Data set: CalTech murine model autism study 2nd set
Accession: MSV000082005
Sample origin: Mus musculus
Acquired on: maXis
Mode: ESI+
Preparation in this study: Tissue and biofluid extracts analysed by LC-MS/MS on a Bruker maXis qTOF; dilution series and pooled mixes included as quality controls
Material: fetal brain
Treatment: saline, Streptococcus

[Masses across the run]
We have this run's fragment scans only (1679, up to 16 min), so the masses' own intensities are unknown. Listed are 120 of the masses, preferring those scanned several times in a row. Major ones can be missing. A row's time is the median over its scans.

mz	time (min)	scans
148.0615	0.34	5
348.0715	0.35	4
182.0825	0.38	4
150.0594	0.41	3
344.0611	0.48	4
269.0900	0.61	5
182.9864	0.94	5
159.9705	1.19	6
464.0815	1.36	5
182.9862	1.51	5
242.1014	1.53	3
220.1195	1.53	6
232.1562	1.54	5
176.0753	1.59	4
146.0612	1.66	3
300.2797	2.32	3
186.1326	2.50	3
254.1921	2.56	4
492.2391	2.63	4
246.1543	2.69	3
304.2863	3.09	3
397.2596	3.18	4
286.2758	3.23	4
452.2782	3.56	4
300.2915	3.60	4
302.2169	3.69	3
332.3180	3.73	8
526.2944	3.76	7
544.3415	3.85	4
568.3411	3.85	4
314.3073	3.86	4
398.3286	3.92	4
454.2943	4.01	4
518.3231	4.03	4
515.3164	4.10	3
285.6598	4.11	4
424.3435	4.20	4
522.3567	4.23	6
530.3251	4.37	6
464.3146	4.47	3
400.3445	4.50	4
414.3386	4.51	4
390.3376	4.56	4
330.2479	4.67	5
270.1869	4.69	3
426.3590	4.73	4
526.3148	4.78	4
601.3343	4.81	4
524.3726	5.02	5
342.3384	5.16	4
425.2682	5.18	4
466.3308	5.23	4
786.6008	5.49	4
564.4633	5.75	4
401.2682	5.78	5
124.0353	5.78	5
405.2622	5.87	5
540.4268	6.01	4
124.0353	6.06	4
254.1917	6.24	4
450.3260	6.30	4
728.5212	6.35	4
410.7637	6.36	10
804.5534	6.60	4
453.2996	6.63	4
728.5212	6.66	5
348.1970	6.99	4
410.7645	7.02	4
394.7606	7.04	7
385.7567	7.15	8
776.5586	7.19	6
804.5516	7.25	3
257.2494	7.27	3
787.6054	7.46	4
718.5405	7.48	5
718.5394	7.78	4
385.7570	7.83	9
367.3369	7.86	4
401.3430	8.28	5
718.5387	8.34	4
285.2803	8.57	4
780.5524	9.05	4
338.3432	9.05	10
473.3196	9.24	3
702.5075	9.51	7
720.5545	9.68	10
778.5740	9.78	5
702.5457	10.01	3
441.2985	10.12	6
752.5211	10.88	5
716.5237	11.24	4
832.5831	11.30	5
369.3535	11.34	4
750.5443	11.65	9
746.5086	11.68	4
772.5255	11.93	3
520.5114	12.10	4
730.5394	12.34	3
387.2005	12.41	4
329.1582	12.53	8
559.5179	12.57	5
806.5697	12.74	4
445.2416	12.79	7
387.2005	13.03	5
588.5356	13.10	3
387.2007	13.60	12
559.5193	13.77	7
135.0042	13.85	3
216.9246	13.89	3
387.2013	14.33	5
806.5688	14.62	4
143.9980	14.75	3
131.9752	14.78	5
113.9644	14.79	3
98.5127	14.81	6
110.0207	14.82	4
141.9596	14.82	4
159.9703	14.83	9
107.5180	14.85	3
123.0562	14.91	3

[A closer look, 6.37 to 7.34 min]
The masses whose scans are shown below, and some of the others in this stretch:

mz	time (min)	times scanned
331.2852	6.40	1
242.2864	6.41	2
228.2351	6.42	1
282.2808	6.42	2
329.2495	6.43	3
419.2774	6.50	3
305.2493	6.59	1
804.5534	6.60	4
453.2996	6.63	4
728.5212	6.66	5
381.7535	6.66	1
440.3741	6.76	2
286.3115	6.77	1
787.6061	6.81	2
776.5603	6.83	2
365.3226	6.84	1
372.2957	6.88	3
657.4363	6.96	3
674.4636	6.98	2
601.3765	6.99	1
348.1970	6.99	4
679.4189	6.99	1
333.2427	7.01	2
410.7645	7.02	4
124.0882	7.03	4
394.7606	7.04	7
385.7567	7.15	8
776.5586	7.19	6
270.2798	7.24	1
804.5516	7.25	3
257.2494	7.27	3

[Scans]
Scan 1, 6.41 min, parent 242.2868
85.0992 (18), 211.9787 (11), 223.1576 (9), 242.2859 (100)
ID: Tentative composition C16H36N+. A better scan would help confirm this.

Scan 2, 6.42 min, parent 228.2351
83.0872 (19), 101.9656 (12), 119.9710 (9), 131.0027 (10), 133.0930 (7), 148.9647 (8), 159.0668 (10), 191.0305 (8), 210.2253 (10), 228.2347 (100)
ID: Neutral losses: H2O to 210.2253. Low-mass fragments fit 83.0872 C6H11+. No formula scored well. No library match.

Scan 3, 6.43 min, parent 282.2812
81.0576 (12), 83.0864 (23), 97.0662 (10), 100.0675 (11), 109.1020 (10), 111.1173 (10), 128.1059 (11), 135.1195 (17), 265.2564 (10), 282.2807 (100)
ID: Tentative composition C18H36NO+.

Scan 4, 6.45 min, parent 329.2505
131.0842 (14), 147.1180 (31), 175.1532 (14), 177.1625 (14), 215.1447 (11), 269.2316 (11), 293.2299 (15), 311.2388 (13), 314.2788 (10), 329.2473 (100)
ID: Tentative composition C22H33O2+.

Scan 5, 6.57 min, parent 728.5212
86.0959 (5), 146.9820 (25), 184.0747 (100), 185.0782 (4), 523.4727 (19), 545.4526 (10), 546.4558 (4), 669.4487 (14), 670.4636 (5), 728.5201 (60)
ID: Tentative composition C38H76NNaO8P+. Estimated probability 0.87. Class: Glycerophospholipids.
Peak assignments: 728.5201 C38H76NNaO8P+ precursor; 669.4487 C35H67NaO8P+ (loss of C3H9N); 146.9820 C2H5NaO4P+; 86.0959 C5H12N+

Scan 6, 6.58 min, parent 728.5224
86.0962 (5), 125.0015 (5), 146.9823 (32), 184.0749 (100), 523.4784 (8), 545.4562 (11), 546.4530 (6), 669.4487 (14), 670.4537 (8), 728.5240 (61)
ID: Tentative composition C38H76NNaO8P+. Estimated probability 0.87. Class: Glycerophospholipids.
Peak assignments: 728.5240 C38H76NNaO8P+ precursor; 669.4487 C35H67NaO8P+ (loss of C3H9N); 546.4530 C32H61NNaO4+; 523.4784 C33H63O4+; 146.9823 C2H5NaO4P+; 86.0962 C5H12N+

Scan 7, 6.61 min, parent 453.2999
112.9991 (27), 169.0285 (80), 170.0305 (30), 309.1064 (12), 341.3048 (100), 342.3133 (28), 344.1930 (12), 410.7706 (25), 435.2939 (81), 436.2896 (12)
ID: Likely CCCCCCCCCCCCCCCCCC(=O)OCC(O)COP(=O)(O)OC or a close isomer (C22H45O7P, [M+H]+).

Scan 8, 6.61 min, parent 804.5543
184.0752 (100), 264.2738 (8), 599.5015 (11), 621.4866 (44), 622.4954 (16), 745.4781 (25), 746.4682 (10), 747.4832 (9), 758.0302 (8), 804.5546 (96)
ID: C46H79NO8P+; most likely C46H78NO8P as [M+H]+. No structure assigned. Estimated probability 0.84. Class: Glycerophospholipids.
Peak assignments: 804.5546 C46H79NO8P+ precursor; 745.4781 C43H70O8P+ (loss of C3H9N)

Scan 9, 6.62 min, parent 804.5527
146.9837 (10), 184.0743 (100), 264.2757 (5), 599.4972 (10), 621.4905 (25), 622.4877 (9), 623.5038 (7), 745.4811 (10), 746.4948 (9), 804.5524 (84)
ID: Likely the lipid PC 38:7 (C46H78NO8P, [M+H]+). Estimated probability 0.89.
Peak assignments: 804.5524 C46H79NO8P+ precursor; 745.4811 C43H70O8P+ (loss of C3H9N); 146.9837 C4H4O4P+

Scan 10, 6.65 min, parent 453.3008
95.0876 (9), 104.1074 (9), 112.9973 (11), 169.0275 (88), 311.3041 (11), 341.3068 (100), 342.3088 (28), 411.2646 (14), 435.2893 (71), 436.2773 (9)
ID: Likely CCCCCCCCCCCCCCCCCC(=O)OCC(O)COP(=O)(O)OC or a close isomer (C22H45O7P, [M+H]+). Estimated probability 0.71. Class: Glycerophospholipids.
Peak assignments: 435.2893 C22H44O6P+ (loss of H2O); 341.3068 C21H41O3+; 95.0876 C7H11+

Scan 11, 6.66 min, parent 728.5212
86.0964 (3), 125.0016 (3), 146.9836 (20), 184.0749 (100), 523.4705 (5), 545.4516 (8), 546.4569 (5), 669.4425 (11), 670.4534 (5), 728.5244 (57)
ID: Tentative composition C38H76NNaO8P+. Estimated probability 0.87. Class: Glycerophospholipids.
Peak assignments: 669.4425 C35H67NaO8P+ (loss of C3H9N)

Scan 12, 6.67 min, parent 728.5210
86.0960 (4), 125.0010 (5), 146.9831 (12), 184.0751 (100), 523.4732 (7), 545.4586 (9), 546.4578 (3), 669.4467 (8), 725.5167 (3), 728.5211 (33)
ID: Tentative composition C38H76NNaO8P+. Estimated probability 0.87. Class: Glycerophospholipids.
Peak assignments: 669.4467 C35H67NaO8P+ (loss of C3H9N); 86.0960 C5H12N+

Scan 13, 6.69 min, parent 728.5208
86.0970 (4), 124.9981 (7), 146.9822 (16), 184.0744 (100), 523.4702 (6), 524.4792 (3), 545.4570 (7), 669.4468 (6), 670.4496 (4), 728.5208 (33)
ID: Tentative composition C38H76NNaO8P+. Estimated probability 0.87. Class: Glycerophospholipids.
Peak assignments: 728.5208 C38H76NNaO8P+ precursor; 670.4496 C34H66NNaO8P+ (loss of C4H10); 669.4468 C35H67NaO8P+ (loss of C3H9N); 146.9822 C2H5NaO4P+; 86.0970 C5H12N+

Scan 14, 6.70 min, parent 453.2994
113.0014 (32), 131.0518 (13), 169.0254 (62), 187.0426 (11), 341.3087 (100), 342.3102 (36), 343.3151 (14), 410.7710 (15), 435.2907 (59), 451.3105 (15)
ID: Likely CCCCCCCCCCCCCCCCCC(=O)OCC(O)COP(=O)(O)OC or a close isomer (C22H45O7P, [M+H]+). Estimated probability 0.72. Class: Glycerophospholipids.
Peak assignments: 435.2907 C22H44O6P+ (loss of H2O); 341.3087 C21H41O3+; 169.0254 C4H10O5P+; 113.0014 CH6O4P+

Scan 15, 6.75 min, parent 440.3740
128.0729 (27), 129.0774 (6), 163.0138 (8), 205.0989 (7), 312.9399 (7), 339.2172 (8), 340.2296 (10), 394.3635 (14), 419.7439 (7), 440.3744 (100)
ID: Tentative composition C26H50NO4+. A better scan would help confirm this.

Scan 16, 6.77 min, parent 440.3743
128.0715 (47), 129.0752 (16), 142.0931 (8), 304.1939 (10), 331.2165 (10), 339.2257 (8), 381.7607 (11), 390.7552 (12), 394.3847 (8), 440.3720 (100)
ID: Tentative composition C26H50NO4+. A better scan would help confirm this.

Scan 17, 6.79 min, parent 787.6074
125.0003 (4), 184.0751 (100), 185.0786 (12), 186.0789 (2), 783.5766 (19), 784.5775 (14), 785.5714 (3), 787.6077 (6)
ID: Tentative composition C44H85NO8P+. What was isolated is the M+1 isotope of that ion. Estimated probability 0.80.

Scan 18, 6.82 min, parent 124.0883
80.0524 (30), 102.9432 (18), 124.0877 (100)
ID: Tentative composition C6H10N3+. A better scan would help confirm this.

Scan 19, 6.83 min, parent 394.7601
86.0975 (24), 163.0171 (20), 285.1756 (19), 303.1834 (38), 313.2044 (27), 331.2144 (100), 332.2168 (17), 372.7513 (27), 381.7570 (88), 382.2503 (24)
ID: Low-mass fragments fit 86.0975 C5H12N+. Commonly read as 86.0975 (leucine or isoleucine immonium), though other structures fit. No formula scored well. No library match.

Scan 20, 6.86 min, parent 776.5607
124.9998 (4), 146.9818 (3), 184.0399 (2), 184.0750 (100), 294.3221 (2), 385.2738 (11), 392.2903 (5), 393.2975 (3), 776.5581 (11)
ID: Tentative composition C45H79NO7P+.
Peak assignments: 776.5581 C45H79NO7P+ precursor; 392.2903 C20H43NO4P+

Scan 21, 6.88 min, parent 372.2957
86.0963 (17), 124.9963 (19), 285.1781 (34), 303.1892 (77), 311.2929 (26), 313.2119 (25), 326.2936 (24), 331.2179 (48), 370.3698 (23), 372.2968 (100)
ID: Low-mass fragments fit 86.0963 C5H12N+. Commonly read as 86.0963 (leucine or isoleucine immonium), though other structures fit. No formula scored well. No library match.

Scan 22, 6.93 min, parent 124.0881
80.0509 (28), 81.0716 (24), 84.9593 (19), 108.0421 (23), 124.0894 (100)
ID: Tentative composition C6H10N3+. A better scan would help confirm this.

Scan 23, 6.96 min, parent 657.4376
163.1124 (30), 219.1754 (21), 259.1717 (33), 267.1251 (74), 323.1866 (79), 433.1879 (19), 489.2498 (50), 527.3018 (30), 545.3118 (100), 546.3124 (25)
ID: Tentatively CC(C)(C)c1cc(CCC(=O)OCC(CO)(CO)COC(=O)CCc2cc(C(C)(C)C)c(O)c(C(C)(C)C)c2)cc(C(C)(C)C)c1O or a related isomer (C39H60O8, [M+H]+). Estimated probability 0.52. Class: Benzene and substituted derivatives.
Peak assignments: 545.3118 C31H45O8+; 527.3018 C31H43O7+; 489.2498 C27H37O8+; 433.1879 C23H29O8+; 323.1866 C18H27O5+; 267.1251 C14H19O5+; 259.1717 C17H23O2+; 219.1754 C15H23O+; 163.1124 C11H15O+
Possible structures for C39H60O8 [M+H]+ (probability): CC(C)(C)c1cc(CCC(=O)OCC(CO)(CO)COC(=O)CCc2cc(C(C)(C)C)c(O)c(C(C)(C)C)c2)cc(C(C)(C)C)c1O (0.36); CC(C)(C)c1cc(CCC(=O)OCC(C)(COC(=O)CCc2cc(C(C)(C)C)c(O)c(C(C)(C)C)c2)C(O)O)cc(C(C)(C)C)c1O (0.04); other (0.60)

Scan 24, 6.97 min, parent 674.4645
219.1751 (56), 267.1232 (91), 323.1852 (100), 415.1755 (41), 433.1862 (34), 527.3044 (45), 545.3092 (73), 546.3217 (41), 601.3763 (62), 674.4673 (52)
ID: Elutes with scan 23, and the two masses fit one molecule, C39H60O8, as [M+H]+ there and [M+NH4]+ here. Tentatively CC(C)(C)c1cc(CCC(=O)OCC(CO)(CO)COC(=O)CCc2cc(C(C)(C)C)c(O)c(C(C)(C)C)c2)cc(C(C)(C)C)c1O or a related isomer (C39H60O8, [M+NH4]+). Estimated probability 0.51. Class: Benzene and substituted derivatives.
Peak assignments: 674.4673 C39H64NO8+ precursor; 601.3763 C35H53O8+ (loss of C4H11N); 545.3092 C31H45O8+; 433.1862 C23H29O8+; 323.1852 C18H27O5+; 267.1232 C14H19O5+; 219.1751 C15H23O+
Possible structures for C39H60O8 [M+NH4]+ (probability): CC(C)(C)c1cc(CCC(=O)OCC(CO)(CO)COC(=O)CCc2cc(C(C)(C)C)c(O)c(C(C)(C)C)c2)cc(C(C)(C)C)c1O (0.47); other (0.53)

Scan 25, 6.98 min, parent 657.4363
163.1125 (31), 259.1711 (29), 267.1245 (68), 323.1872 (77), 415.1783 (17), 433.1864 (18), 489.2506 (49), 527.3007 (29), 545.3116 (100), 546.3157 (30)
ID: Tentatively CC(C)(C)c1cc(CCC(=O)OCC(CO)(CO)COC(=O)CCc2cc(C(C)(C)C)c(O)c(C(C)(C)C)c2)cc(C(C)(C)C)c1O or a related isomer (C39H60O8, [M+H]+). Estimated probability 0.52. Class: Benzene and substituted derivatives.
Peak assignments: 545.3116 C31H45O8+; 527.3007 C31H43O7+; 489.2506 C27H37O8+; 433.1864 C23H29O8+; 415.1783 C23H27O7+; 323.1872 C18H27O5+; 267.1245 C14H19O5+; 259.1711 C17H23O2+; 163.1125 C11H15O+
Possible structures for C39H60O8 [M+H]+ (probability): CC(C)(C)c1cc(CCC(=O)OCC(CO)(CO)COC(=O)CCc2cc(C(C)(C)C)c(O)c(C(C)(C)C)c2)cc(C(C)(C)C)c1O (0.36); CC(C)(C)c1cc(CCC(=O)OCC(C)(COC(=O)CCc2cc(C(C)(C)C)c(O)c(C(C)(C)C)c2)C(O)O)cc(C(C)(C)C)c1O (0.04); other (0.60)

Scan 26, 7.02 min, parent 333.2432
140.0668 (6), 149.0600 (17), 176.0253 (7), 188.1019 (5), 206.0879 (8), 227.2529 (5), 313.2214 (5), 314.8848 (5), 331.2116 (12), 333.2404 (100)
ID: Tentative composition C19H34NaO3+. Another ion of the same compound would help confirm this.

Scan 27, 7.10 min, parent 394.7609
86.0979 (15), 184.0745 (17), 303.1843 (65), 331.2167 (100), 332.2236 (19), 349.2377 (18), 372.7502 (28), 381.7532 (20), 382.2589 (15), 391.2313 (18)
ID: Low-mass fragments fit 86.0979 C5H12N+. No formula scored well. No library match.

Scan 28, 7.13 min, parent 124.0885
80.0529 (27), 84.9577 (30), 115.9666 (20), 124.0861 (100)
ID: Tentative composition C6H10N3+. A better scan would help confirm this.

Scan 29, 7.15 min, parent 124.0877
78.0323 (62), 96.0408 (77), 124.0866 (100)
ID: Tentative composition C6H10N3+.

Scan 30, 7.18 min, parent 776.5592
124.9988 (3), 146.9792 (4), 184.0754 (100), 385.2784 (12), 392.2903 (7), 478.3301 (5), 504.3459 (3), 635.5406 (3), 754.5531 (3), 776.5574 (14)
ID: Tentative composition C45H79NO7P+.
Peak assignments: 776.5574 C45H79NO7P+ precursor; 478.3301 C24H49NO6P+; 392.2903 C20H43NO4P+

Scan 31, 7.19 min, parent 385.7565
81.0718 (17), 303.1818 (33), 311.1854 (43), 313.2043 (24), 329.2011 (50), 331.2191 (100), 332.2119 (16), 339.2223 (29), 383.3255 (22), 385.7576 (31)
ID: Low-mass fragments fit 81.0718 C6H9+. No formula scored well. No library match.

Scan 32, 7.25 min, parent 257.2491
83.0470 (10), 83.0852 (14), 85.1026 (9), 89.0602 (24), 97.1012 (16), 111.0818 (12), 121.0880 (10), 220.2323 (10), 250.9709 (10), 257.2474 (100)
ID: C16H33O2+; most likely C16H32O2 as [M+H]+. No structure assigned. Estimated probability 0.88.
Peak assignments: 257.2474 C16H33O2+ precursor; 111.0818 C7H11O+; 97.1012 C7H13+; 85.1026 C6H13+; 83.0852 C6H11+
Possible structures for C16H32O2 [M+H]+ (probability): Palmitic acid, CCCCCCCCCCCCCCCC(=O)O (0.39); Tetradecyl acetate, CCCCCCCCCCCCCCOC(C)=O (0.07); 10-methylundecyl butanoate, CCCC(=O)OCCCCCCCCCC(C)C (0.05); Dodecyl butyrate, CCCCCCCCCCCCOC(=O)CCC (0.05); other (0.44)

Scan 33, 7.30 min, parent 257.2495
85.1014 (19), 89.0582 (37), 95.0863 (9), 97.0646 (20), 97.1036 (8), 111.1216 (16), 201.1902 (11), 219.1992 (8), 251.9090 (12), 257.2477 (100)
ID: Ion formula C16H33O2+; adduct and structure open.

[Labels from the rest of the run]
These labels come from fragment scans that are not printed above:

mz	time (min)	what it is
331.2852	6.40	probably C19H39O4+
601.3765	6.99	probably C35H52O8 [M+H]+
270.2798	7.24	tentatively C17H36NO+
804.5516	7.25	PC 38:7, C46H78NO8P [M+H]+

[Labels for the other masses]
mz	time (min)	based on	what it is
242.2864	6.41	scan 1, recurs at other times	tentatively C16H36N+ (perhaps background, or a peak's tail)
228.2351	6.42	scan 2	unknown
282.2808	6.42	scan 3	tentatively C18H36NO+
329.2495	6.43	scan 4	tentatively C22H33O2+
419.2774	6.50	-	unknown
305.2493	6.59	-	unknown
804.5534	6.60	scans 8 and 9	likely PC 38:7, C46H78NO8P [M+H]+
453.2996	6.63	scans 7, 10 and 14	likely CCCCCCCCCCCCCCCCCC(=O)OCC(O)COP(=O)(O)OC or an isomer, C22H45O7P [M+H]+
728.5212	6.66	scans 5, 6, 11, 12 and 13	tentatively C38H76NNaO8P+
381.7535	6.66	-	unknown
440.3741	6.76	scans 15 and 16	tentatively C26H50NO4+
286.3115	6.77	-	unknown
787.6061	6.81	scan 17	perhaps an isotope peak of C44H85NO8P+
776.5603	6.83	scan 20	tentatively C45H79NO7P+
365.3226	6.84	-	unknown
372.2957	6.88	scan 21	unknown
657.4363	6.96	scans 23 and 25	tentatively CC(C)(C)c1cc(CCC(=O)OCC(CO)(CO)COC(=O)CCc2cc(C(C)(C)C)c(O)c(C(C)(C)C)c2)cc(C(C)(C)C)c1O or an isomer, C39H60O8 [M+H]+, usually a lab contaminant
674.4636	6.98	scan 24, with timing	probably [M+NH4]+ of the molecule that gives 657.4363 (C39H60O8), usually a lab contaminant
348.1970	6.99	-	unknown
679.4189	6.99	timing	probably [M+Na]+ of the molecule that gives 657.4363 (C39H60O8), usually a lab contaminant
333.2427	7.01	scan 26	tentatively C19H34NaO3+
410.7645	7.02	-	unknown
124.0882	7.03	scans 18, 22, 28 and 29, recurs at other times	tentatively C6H10N3+ (perhaps background, or a peak's tail)
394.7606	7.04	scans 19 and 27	unknown
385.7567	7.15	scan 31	unknown
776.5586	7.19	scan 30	tentatively C45H79NO7P+
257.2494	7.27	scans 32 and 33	probably C16H32O2 [M+H]+

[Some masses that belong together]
- At 6.96 min, 3 masses probably come from one molecule, tentatively CC(C)(C)c1cc(CCC(=O)OCC(CO)(CO)COC(=O)CCc2cc(C(C)(C)C)c(O)c(C(C)(C)C)c2)cc(C(C)(C)C)c1O or an isomer (C39H60O8), usually a lab contaminant: 657.4363 [M+H]+, 679.4189 [M+Na]+ and 674.4636 [M+NH4]+.